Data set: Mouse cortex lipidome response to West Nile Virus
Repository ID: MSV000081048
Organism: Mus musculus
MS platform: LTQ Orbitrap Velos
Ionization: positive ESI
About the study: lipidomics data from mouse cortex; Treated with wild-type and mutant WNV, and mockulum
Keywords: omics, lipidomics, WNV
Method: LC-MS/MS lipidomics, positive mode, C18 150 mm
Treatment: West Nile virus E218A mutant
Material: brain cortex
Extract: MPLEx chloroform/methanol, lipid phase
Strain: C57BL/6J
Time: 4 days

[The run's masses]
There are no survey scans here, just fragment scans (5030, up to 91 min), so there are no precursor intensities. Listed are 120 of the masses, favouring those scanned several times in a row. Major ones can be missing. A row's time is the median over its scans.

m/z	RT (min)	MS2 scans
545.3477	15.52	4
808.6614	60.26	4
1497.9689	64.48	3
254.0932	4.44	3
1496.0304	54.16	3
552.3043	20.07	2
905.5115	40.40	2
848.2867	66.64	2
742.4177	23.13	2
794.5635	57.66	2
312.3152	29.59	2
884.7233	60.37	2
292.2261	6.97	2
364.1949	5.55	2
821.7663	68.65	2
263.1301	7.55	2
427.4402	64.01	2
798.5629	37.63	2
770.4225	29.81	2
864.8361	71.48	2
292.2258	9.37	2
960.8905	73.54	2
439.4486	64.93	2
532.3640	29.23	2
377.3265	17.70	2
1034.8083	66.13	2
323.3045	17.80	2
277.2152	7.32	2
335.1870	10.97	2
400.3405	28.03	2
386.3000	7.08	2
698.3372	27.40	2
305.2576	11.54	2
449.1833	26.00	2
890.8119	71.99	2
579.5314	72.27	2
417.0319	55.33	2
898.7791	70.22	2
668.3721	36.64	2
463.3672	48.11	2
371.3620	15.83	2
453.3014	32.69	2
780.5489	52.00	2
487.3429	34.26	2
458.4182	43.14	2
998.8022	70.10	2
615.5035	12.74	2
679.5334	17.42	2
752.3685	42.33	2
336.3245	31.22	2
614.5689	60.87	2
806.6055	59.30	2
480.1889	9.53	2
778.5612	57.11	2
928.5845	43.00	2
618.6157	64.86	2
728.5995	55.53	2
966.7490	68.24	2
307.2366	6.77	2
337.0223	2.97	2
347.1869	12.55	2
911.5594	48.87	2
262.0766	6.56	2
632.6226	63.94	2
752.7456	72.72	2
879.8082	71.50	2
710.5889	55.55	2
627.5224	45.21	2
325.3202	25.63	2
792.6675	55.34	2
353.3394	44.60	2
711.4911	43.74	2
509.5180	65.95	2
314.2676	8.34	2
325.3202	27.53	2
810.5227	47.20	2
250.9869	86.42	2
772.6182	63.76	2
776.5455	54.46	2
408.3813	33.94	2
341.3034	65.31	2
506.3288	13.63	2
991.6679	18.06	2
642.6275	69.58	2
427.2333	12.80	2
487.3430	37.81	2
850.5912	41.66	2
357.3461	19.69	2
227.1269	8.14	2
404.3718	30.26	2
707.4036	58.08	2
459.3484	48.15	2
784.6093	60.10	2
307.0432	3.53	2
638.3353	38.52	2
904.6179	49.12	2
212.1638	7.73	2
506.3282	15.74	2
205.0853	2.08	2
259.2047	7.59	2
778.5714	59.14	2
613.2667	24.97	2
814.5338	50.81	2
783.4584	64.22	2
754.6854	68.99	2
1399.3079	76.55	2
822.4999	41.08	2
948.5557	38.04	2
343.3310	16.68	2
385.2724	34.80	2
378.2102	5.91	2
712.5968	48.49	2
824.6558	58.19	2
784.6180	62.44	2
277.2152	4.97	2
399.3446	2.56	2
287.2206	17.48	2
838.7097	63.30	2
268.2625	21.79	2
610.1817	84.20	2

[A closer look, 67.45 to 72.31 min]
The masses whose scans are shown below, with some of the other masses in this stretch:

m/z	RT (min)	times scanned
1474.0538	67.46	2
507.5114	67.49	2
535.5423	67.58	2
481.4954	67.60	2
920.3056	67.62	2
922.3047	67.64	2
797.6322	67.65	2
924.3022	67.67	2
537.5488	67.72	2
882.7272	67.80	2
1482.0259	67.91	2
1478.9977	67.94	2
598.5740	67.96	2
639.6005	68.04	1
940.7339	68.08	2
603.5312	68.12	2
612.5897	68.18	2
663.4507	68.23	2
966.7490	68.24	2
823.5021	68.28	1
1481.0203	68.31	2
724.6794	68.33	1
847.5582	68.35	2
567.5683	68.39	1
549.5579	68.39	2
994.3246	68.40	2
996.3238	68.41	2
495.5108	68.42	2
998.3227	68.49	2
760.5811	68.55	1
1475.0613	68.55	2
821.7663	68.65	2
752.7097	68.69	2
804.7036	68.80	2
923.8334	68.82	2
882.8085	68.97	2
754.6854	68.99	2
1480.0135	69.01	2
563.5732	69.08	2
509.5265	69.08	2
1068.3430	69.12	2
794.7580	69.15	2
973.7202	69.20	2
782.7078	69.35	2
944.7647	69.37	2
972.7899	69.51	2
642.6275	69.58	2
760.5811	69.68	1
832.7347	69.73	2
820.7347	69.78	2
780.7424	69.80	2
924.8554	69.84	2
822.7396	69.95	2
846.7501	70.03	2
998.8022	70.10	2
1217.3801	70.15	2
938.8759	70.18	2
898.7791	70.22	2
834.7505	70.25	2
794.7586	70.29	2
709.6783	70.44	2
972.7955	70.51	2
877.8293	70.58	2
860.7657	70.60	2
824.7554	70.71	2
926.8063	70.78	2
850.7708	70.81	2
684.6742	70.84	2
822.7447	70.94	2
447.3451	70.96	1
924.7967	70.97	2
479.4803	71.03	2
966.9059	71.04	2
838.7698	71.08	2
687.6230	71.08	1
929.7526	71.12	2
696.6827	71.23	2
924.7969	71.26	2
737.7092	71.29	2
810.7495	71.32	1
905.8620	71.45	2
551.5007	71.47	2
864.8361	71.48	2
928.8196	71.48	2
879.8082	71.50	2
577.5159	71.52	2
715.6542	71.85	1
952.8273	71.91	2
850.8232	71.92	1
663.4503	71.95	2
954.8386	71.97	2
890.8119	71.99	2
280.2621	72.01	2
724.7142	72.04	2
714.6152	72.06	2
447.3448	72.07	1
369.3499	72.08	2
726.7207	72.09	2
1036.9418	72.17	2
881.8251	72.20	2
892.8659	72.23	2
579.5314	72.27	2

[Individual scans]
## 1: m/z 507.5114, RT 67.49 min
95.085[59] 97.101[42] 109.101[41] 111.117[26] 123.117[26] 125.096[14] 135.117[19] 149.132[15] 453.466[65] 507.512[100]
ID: Ion formula probably C34H67O2+. (p = 0.52).
Annotated peaks:
- m/z 507.512 C34H67O2+ (precursor)
- m/z 453.466 C30H61O2+ (C4H6 lost)
- m/z 149.132 C11H17+
- m/z 135.117 C10H15+
- m/z 125.096 C8H13O+
- m/z 123.117 C9H15+
- m/z 111.117 C8H15+
- m/z 109.101 C8H13+
- m/z 97.101 C7H13+
- m/z 95.085 C7H11+

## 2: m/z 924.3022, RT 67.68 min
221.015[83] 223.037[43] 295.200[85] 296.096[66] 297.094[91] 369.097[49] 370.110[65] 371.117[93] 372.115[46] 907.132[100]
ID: Reads as siloxane background ion. This scan alone may not settle the call. (p = 0.93)

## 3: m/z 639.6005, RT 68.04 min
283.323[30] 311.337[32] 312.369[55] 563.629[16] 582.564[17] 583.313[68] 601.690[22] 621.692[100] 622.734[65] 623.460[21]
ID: Ion formula probably C39H79N2O4+. This ion alone may not settle the call.

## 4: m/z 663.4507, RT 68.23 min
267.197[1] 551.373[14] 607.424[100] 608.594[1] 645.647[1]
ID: Likely Tris(2,4-di-tert-butylphenyl)phosphate, CC(C)(C)c1ccc(OP(=O)(Oc2ccc(C(C)(C)C)cc2C(C)(C)C)Oc2ccc(C(C)(C)C)cc2C(C)(C)C)c(C(C)(C)C)c1 (C42H63O4P, [M+H]+). This scan alone may not settle the call. (p = 0.74).
Ranked candidates for C42H63O4P [M+H]+:
- Tris(2,4-di-tert-butylphenyl)phosphate, CC(C)(C)c1ccc(OP(=O)(Oc2ccc(C(C)(C)C)cc2C(C)(C)C)Oc2ccc(C(C)(C)C)cc2C(C)(C)C)c(C(C)(C)C)c1 0.74
- tris(3,5-ditert-butylphenyl) phosphate, CC(C)(C)c1cc(OP(=O)(Oc2cc(C(C)(C)C)cc(C(C)(C)C)c2)Oc2cc(C(C)(C)C)cc(C(C)(C)C)c2)cc(C(C)(C)C)c1 0.04
- something else 0.22
Annotated peaks:
- m/z 607.424 C39H60O3P+ (C3H4O lost)

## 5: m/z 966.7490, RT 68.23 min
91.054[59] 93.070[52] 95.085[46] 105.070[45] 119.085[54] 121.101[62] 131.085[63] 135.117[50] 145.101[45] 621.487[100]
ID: triacylglycerol; TG 60:13; C63H96O6; [M+NH4]+. Sum composition; the individual chains are not resolved.
Annotated peaks:
- m/z 621.487 C41H65O4+
- m/z 145.101 C11H13+
- m/z 135.117 C10H15+
- m/z 131.085 C10H11+
- m/z 121.101 C9H13+
- m/z 119.085 C9H11+
- m/z 105.070 C8H9+
- m/z 95.085 C7H11+
- m/z 93.070 C7H9+
- m/z 91.054 C7H7+

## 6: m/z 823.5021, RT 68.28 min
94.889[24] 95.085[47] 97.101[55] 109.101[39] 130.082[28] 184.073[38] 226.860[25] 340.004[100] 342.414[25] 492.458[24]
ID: Low-mass fragments fit 109.101 C8H13+, 97.101 C7H13+, 95.085 C7H11+. No formula scored well. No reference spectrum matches.

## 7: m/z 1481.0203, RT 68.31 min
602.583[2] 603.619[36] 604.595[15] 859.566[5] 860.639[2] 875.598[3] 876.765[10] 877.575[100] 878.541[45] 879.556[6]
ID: Ion formula probably C81H150NaO17P2+. The selected precursor is its M+1 isotope peak.

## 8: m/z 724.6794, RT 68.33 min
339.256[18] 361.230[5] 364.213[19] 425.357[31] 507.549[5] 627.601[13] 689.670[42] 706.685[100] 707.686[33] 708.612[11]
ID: Ion formula probably C45H90NO5+. Some main peaks are unassigned, so the spectrum may be mixed.

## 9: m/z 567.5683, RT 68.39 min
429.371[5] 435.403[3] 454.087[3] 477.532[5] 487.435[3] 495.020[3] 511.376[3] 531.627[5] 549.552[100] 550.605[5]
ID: Ion formula probably C37H75O3+. This scan alone may not settle the call.

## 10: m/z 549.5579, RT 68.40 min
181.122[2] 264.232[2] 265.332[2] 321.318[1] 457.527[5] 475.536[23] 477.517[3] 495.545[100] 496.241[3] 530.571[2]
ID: Ion formula probably C37H73O2+. This scan alone may not settle the call. Some main peaks are unassigned, so the spectrum may be mixed.

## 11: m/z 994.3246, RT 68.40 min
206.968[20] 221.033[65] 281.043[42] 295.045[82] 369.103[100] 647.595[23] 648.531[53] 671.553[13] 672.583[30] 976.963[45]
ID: Reads as siloxane background ion. This scan alone may not settle the call. (p = 0.93)

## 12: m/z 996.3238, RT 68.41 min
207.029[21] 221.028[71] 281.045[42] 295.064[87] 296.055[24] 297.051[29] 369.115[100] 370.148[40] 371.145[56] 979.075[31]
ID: Reads as siloxane background ion. This scan alone may not settle the call. (p = 0.93)

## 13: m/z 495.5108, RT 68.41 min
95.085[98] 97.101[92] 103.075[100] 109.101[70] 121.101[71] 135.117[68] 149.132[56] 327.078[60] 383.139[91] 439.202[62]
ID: Ion formula probably C33H67O2+. (p = 0.59).
Annotated peaks:
- m/z 149.132 C11H17+
- m/z 135.117 C10H15+
- m/z 121.101 C9H13+
- m/z 109.101 C8H13+
- m/z 103.075 C5H11O2+
- m/z 97.101 C7H13+
- m/z 95.085 C7H11+

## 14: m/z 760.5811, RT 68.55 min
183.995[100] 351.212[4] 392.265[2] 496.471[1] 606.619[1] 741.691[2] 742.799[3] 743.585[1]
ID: Ion C42H83NO8P+, likely [M+H]+ of C42H82NO8P; structure open. (p = 0.94) Class: Glycerophospholipids.

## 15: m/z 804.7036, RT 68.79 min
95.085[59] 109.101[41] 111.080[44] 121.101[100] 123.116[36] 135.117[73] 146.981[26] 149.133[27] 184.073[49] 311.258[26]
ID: [M+NH4]+ of TG 47:3, C50H90O6 (rule-based lipid annotation). Only the total of carbons and double bonds is known.
Annotated peaks:
- m/z 311.258 C19H35O3+
- m/z 149.133 C11H17+
- m/z 135.117 C10H15+
- m/z 123.116 C9H15+
- m/z 121.101 C9H13+
- m/z 111.080 C7H11O+
- m/z 109.101 C8H13+
- m/z 95.085 C7H11+

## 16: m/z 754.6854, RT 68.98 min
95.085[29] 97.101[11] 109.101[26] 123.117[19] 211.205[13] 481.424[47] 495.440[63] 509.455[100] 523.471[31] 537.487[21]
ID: Lipid: TG 43:0 (C46H88O6, [M+NH4]+). Only the total of carbons and double bonds is known.
Annotated peaks:
- m/z 537.487 C34H65O4+
- m/z 523.471 C33H63O4+
- m/z 509.455 C32H61O4+
- m/z 495.440 C31H59O4+
- m/z 481.424 C30H57O4+
- m/z 211.205 C14H27O+
- m/z 123.117 C9H15+
- m/z 109.101 C8H13+
- m/z 97.101 C7H13+
- m/z 95.085 C7H11+

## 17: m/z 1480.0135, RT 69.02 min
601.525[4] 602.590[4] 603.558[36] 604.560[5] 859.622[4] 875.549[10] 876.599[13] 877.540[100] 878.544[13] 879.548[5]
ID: Ion formula probably C81H150NaO17P2+. This scan alone may not settle the call. Some main peaks are unassigned, so the spectrum may be mixed.

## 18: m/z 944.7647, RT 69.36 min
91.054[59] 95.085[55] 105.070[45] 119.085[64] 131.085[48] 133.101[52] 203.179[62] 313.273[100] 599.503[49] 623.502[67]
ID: Level 3: TG 58:10 | C61H98O6 | [M+NH4]+.
Annotated peaks:
- m/z 623.502 C41H67O4+
- m/z 599.503 C39H67O4+
- m/z 313.273 C19H37O3+
- m/z 203.179 C15H23+
- m/z 133.101 C10H13+
- m/z 131.085 C10H11+
- m/z 119.085 C9H11+
- m/z 105.070 C8H9+
- m/z 95.085 C7H11+
- m/z 91.054 C7H7+

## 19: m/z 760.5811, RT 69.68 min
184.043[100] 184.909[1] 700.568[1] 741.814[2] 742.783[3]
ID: Composition C42H83NO8P+; not identified further. (p = 0.90) Class: Glycerophospholipids.

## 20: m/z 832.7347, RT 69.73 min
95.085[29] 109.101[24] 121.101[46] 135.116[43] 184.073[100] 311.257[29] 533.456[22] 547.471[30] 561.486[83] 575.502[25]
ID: [M+NH4]+ of TG 49:3, C52H94O6 (rule-based lipid annotation).
Annotated peaks:
- m/z 575.502 C37H67O4+
- m/z 561.486 C36H65O4+
- m/z 547.471 C35H63O4+
- m/z 533.456 C34H61O4+
- m/z 311.257 C19H35O3+
- m/z 135.116 C10H15+
- m/z 121.101 C9H13+
- m/z 109.101 C8H13+
- m/z 95.085 C7H11+

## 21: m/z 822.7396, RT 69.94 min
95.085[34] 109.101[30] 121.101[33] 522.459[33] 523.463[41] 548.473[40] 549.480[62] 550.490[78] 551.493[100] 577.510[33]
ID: Low-mass fragments fit 121.101 C9H13+, 109.101 C8H13+, 95.085 C7H11+. No formula scored well. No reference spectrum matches.

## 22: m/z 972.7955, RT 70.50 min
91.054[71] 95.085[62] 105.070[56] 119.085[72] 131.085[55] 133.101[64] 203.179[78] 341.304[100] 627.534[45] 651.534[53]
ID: Level 3: TG 60:10 | C63H102O6 | [M+NH4]+. Only the total of carbons and double bonds is known.
Annotated peaks:
- m/z 651.534 C43H71O4+
- m/z 627.534 C41H71O4+
- m/z 341.304 C21H41O3+
- m/z 203.179 C15H23+
- m/z 133.101 C10H13+
- m/z 131.085 C10H11+
- m/z 119.085 C9H11+
- m/z 105.070 C8H9+
- m/z 95.085 C7H11+
- m/z 91.054 C7H7+

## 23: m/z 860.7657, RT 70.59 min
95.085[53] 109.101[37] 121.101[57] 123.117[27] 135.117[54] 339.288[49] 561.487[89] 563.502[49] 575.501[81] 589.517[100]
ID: Lipid: TG 51:3 (C54H98O6, [M+NH4]+).
Annotated peaks:
- m/z 589.517 C38H69O4+
- m/z 575.501 C37H67O4+
- m/z 563.502 C36H67O4+
- m/z 561.487 C36H65O4+
- m/z 339.288 C21H39O3+
- m/z 135.117 C10H15+
- m/z 123.117 C9H15+
- m/z 121.101 C9H13+
- m/z 109.101 C8H13+
- m/z 95.085 C7H11+

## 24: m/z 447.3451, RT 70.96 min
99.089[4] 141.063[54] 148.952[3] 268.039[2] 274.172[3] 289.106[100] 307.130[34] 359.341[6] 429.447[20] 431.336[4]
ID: Ion formula probably C28H47O4+. This scan alone may not settle the call. Some main peaks are unassigned, so the spectrum may be mixed.

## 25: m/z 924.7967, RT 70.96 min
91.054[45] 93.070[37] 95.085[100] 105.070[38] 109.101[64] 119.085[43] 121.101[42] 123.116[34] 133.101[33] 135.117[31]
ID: Ion C59H106NO6+, likely [M+NH4]+ of C59H102O6; structure open. (p = 0.98). Class: Glycerolipids.
Annotated peaks:
- m/z 135.117 C10H15+
- m/z 133.101 C10H13+
- m/z 123.116 C9H15+
- m/z 121.101 C9H13+
- m/z 119.085 C9H11+
- m/z 109.101 C8H13+
- m/z 105.070 C8H9+
- m/z 95.085 C7H11+
- m/z 93.070 C7H9+
- m/z 91.054 C7H7+

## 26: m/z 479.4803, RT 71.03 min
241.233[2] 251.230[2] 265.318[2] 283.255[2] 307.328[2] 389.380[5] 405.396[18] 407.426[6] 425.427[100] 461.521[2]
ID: Ion formula probably C32H63O2+. This scan alone may not settle the call. Some main peaks are unassigned, so the spectrum may be mixed.

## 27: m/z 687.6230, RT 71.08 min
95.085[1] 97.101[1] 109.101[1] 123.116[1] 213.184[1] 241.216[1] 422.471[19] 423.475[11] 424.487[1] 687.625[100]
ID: Low-mass fragments fit 109.101 C8H13+, 95.085 C7H11+. No formula scored well. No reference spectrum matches.

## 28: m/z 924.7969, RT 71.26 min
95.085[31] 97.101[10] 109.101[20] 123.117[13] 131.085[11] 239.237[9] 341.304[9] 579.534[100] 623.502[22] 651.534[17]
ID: [M+NH4]+ of TG 56:6, C59H102O6 (rule-based lipid annotation). Only the total of carbons and double bonds is known.
Annotated peaks:
- m/z 651.534 C43H71O4+
- m/z 623.502 C41H67O4+
- m/z 579.534 C37H71O4+
- m/z 341.304 C21H41O3+
- m/z 239.237 C16H31O+
- m/z 131.085 C10H11+
- m/z 123.117 C9H15+
- m/z 109.101 C8H13+
- m/z 97.101 C7H13+
- m/z 95.085 C7H11+

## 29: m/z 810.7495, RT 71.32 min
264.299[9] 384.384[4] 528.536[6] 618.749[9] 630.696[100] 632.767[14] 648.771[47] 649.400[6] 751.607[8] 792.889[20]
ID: Ion formula probably C50H100NO6+.

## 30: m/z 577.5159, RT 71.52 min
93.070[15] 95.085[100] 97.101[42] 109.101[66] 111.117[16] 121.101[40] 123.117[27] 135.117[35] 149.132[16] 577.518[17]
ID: Composition C37H69O4+; not identified further. (p = 1.00). Class: Glycerolipids.
Annotated peaks:
- m/z 577.518 C37H69O4+ (precursor)
- m/z 149.132 C11H17+
- m/z 135.117 C10H15+
- m/z 123.117 C9H15+
- m/z 121.101 C9H13+
- m/z 111.117 C8H15+
- m/z 109.101 C8H13+
- m/z 97.101 C7H13+
- m/z 95.085 C7H11+
- m/z 93.070 C7H9+

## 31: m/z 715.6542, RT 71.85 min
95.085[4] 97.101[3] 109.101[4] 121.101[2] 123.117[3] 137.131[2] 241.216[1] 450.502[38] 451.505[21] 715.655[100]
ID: Low-mass fragments fit 123.117 C9H15+, 109.101 C8H13+, 97.101 C7H13+, 95.085 C7H11+. No formula scored well. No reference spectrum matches.

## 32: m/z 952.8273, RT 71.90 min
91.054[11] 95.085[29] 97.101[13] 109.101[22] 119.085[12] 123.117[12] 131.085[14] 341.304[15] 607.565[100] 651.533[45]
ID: Lipid: TG 58:6 (C61H106O6, [M+NH4]+).
Annotated peaks:
- m/z 651.533 C43H71O4+
- m/z 607.565 C39H75O4+
- m/z 341.304 C21H41O3+
- m/z 131.085 C10H11+
- m/z 123.117 C9H15+
- m/z 119.085 C9H11+
- m/z 109.101 C8H13+
- m/z 97.101 C7H13+
- m/z 95.085 C7H11+
- m/z 91.054 C7H7+

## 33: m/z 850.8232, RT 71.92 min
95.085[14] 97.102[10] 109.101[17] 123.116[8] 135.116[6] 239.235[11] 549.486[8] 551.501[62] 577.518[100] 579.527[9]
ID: Low-mass fragments fit 135.116 C10H15+, 123.116 C9H15+, 109.101 C8H13+, 97.102 C7H13+, 95.085 C7H11+. No formula scored well. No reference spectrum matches.

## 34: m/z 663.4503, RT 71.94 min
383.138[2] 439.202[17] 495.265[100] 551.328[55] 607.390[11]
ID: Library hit: Tris(2,4-di-tert-butylphenyl)phosphate; C42H63O4P; [M+H]+; CC(C)(C)c1ccc(OP(=O)(Oc2ccc(C(C)(C)C)cc2C(C)(C)C)Oc2ccc(C(C)(C)C)cc2C(C)(C)C)c(C(C)(C)C)c1. Stereochemistry is not determined. Compound class: Organic phosphoric acids and derivatives.
Annotated peaks:
- m/z 607.390 C38H56O4P+ (C4H8 lost)
- m/z 551.328 C34H48O4P+
- m/z 495.265 C30H40O4P+
- m/z 439.202 C26H32O4P+
- m/z 383.138 C22H24O4P+

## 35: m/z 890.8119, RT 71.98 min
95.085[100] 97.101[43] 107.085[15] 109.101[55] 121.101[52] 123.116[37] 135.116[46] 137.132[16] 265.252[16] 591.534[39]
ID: Level 3: TG 53:2 | C56H104O6 | [M+NH4]+.
Annotated peaks:
- m/z 591.534 C38H71O4+
- m/z 265.252 C18H33O+
- m/z 137.132 C10H17+
- m/z 135.116 C10H15+
- m/z 123.116 C9H15+
- m/z 121.101 C9H13+
- m/z 109.101 C8H13+
- m/z 107.085 C8H11+
- m/z 97.101 C7H13+
- m/z 95.085 C7H11+

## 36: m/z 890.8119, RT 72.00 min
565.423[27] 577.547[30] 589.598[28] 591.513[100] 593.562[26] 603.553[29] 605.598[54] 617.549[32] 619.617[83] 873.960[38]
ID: Ion formula probably C56H108NO6+.

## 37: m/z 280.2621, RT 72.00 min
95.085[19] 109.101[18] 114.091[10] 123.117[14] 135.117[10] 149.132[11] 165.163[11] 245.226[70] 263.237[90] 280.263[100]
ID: Tentatively the lipid FA 18:2 amide (C18H33NO, [M+H]+). (p = 0.67).
Annotated peaks:
- m/z 280.263 C18H34NO+ (precursor)
- m/z 263.237 C18H31O+ (NH3 lost)
- m/z 245.226 C18H29+ (H2O + NH3 lost)
- m/z 165.163 C12H21+
- m/z 149.132 C11H17+
- m/z 135.117 C10H15+
- m/z 123.117 C9H15+
- m/z 114.091 C6H12NO+
- m/z 109.101 C8H13+
- m/z 95.085 C7H11+

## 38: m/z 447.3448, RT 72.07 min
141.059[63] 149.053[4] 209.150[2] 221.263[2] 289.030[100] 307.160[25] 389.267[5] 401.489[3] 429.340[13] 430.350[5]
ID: Ion formula probably C28H47O4+. Some main peaks are unassigned, so the spectrum may be mixed.

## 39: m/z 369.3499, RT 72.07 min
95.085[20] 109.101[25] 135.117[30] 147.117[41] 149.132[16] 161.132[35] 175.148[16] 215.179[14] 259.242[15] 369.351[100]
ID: Composition C27H45+; not identified further. (p = 1.00). Class: Steroids and steroid derivatives.
Annotated peaks:
- m/z 369.351 C27H45+ (precursor)
- m/z 259.242 C19H31+
- m/z 215.179 C16H23+
- m/z 175.148 C13H19+
- m/z 161.132 C12H17+
- m/z 149.132 C11H17+
- m/z 147.117 C11H15+
- m/z 135.117 C10H15+
- m/z 109.101 C8H13+
- m/z 95.085 C7H11+

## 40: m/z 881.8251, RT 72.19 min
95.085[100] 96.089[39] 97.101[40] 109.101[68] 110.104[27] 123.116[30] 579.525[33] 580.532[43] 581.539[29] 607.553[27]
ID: Ion C54H109N2O6+; neutral C54H105NO6, RDBE 3; structure open.
Annotated peaks:
- m/z 123.116 C9H15+
- m/z 109.101 C8H13+
- m/z 97.101 C7H13+
- m/z 95.085 C7H11+

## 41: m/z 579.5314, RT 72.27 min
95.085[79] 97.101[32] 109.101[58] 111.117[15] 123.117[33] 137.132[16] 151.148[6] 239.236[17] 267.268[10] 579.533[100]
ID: Composition C37H71O4+; not identified further. (p = 1.00). Class: Glycerolipids.
Annotated peaks:
- m/z 579.533 C37H71O4+ (precursor)
- m/z 267.268 C18H35O+
- m/z 239.236 C16H31O+
- m/z 151.148 C11H19+
- m/z 137.132 C10H17+
- m/z 123.117 C9H15+
- m/z 111.117 C8H15+
- m/z 109.101 C8H13+
- m/z 97.101 C7H13+
- m/z 95.085 C7H11+

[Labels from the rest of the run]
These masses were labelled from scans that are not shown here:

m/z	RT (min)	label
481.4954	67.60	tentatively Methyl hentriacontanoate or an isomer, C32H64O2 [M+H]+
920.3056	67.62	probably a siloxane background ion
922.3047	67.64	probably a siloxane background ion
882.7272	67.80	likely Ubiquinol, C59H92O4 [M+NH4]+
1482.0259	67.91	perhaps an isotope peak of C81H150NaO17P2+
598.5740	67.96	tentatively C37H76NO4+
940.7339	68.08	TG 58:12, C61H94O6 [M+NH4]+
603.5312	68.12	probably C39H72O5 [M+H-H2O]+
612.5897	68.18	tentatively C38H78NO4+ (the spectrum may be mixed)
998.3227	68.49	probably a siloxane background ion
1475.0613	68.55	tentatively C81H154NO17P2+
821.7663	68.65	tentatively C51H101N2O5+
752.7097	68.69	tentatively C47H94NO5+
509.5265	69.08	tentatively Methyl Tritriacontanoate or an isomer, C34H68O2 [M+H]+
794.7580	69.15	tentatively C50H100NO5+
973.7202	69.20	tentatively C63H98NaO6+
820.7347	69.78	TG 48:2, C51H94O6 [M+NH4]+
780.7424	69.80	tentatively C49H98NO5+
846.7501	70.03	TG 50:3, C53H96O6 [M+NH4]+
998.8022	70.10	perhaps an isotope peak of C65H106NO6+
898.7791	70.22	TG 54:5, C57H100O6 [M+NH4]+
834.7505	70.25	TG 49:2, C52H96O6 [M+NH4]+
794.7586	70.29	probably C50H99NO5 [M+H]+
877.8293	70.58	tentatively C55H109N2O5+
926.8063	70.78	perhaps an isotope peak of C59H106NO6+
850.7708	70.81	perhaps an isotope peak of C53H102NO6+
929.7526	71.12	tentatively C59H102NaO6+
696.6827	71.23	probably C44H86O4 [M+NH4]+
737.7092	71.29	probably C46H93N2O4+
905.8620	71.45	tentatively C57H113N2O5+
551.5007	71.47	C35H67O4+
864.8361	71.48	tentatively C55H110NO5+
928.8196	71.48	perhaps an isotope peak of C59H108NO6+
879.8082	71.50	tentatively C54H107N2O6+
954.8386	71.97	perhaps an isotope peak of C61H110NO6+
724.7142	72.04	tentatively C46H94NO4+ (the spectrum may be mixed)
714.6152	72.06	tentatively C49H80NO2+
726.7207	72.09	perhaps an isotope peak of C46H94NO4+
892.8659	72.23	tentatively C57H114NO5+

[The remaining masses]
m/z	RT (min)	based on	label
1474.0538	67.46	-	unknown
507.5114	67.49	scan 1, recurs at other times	tentatively C34H67O2+ (perhaps background, or a peak's tail)
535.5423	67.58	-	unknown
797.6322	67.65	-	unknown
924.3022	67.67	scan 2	probably a siloxane background ion
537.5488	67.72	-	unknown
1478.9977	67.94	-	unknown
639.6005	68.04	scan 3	tentatively C39H79N2O4+
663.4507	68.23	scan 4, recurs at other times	likely Tris(2,4-di-tert-butylphenyl)phosphate, C42H63O4P [M+H]+, usually a lab contaminant (perhaps background, or a peak's tail)
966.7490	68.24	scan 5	TG 60:13, C63H96O6 [M+NH4]+
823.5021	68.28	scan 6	unknown
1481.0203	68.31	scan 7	perhaps an isotope peak of C81H150NaO17P2+
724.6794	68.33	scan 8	tentatively C45H90NO5+ (the spectrum may be mixed)
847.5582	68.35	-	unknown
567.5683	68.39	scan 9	tentatively C37H75O3+
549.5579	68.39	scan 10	tentatively C37H73O2+ (the spectrum may be mixed)
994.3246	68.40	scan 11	probably a siloxane background ion
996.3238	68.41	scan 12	probably a siloxane background ion
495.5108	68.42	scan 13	tentatively C33H67O2+
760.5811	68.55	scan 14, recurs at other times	probably C42H82NO8P [M+H]+ (perhaps background, or a peak's tail)
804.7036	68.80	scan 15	TG 47:3, C50H90O6 [M+NH4]+
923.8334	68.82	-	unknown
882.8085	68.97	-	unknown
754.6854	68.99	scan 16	TG 43:0, C46H88O6 [M+NH4]+
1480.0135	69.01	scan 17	tentatively C81H150NaO17P2+ (the spectrum may be mixed)
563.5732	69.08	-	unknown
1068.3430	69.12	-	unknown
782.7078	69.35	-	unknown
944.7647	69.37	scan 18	TG 58:10, C61H98O6 [M+NH4]+
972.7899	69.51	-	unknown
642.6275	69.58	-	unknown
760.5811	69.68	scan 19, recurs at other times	C42H83NO8P+ (perhaps background, or a peak's tail)
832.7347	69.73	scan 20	TG 49:3, C52H94O6 [M+NH4]+
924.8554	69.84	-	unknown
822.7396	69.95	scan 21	unknown
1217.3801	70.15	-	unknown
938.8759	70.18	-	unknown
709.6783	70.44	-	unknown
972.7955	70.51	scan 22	TG 60:10, C63H102O6 [M+NH4]+
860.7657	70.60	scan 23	TG 51:3, C54H98O6 [M+NH4]+
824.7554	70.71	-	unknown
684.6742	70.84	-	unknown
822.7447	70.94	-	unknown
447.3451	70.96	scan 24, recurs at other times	tentatively C28H47O4+ (the spectrum may be mixed) (perhaps background, or a peak's tail)
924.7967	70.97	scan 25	probably C59H102O6 [M+NH4]+
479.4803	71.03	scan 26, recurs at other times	tentatively C32H63O2+ (the spectrum may be mixed) (perhaps background, or a peak's tail)
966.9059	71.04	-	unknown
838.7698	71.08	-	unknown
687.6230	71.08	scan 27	unknown
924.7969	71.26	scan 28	TG 56:6, C59H102O6 [M+NH4]+
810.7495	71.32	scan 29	tentatively C50H100NO6+
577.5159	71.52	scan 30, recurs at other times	C37H69O4+ (perhaps background, or a peak's tail)
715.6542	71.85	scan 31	unknown
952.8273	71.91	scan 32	TG 58:6, C61H106O6 [M+NH4]+
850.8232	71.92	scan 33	unknown
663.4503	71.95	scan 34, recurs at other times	putatively Tris(2,4-di-tert-butylphenyl)phosphate, C42H63O4P [M+H]+, usually a lab contaminant (perhaps background, or a peak's tail)
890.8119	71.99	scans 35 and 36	TG 53:2, C56H104O6 [M+NH4]+
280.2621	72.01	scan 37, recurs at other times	tentatively FA 18:2 amide, C18H33NO [M+H]+ (perhaps background, or a peak's tail)
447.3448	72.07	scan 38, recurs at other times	tentatively C28H47O4+ (the spectrum may be mixed) (perhaps background, or a peak's tail)
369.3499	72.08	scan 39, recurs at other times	C27H45+ (perhaps background, or a peak's tail)
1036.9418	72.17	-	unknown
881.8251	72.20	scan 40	C54H109N2O6+
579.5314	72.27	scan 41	C37H71O4+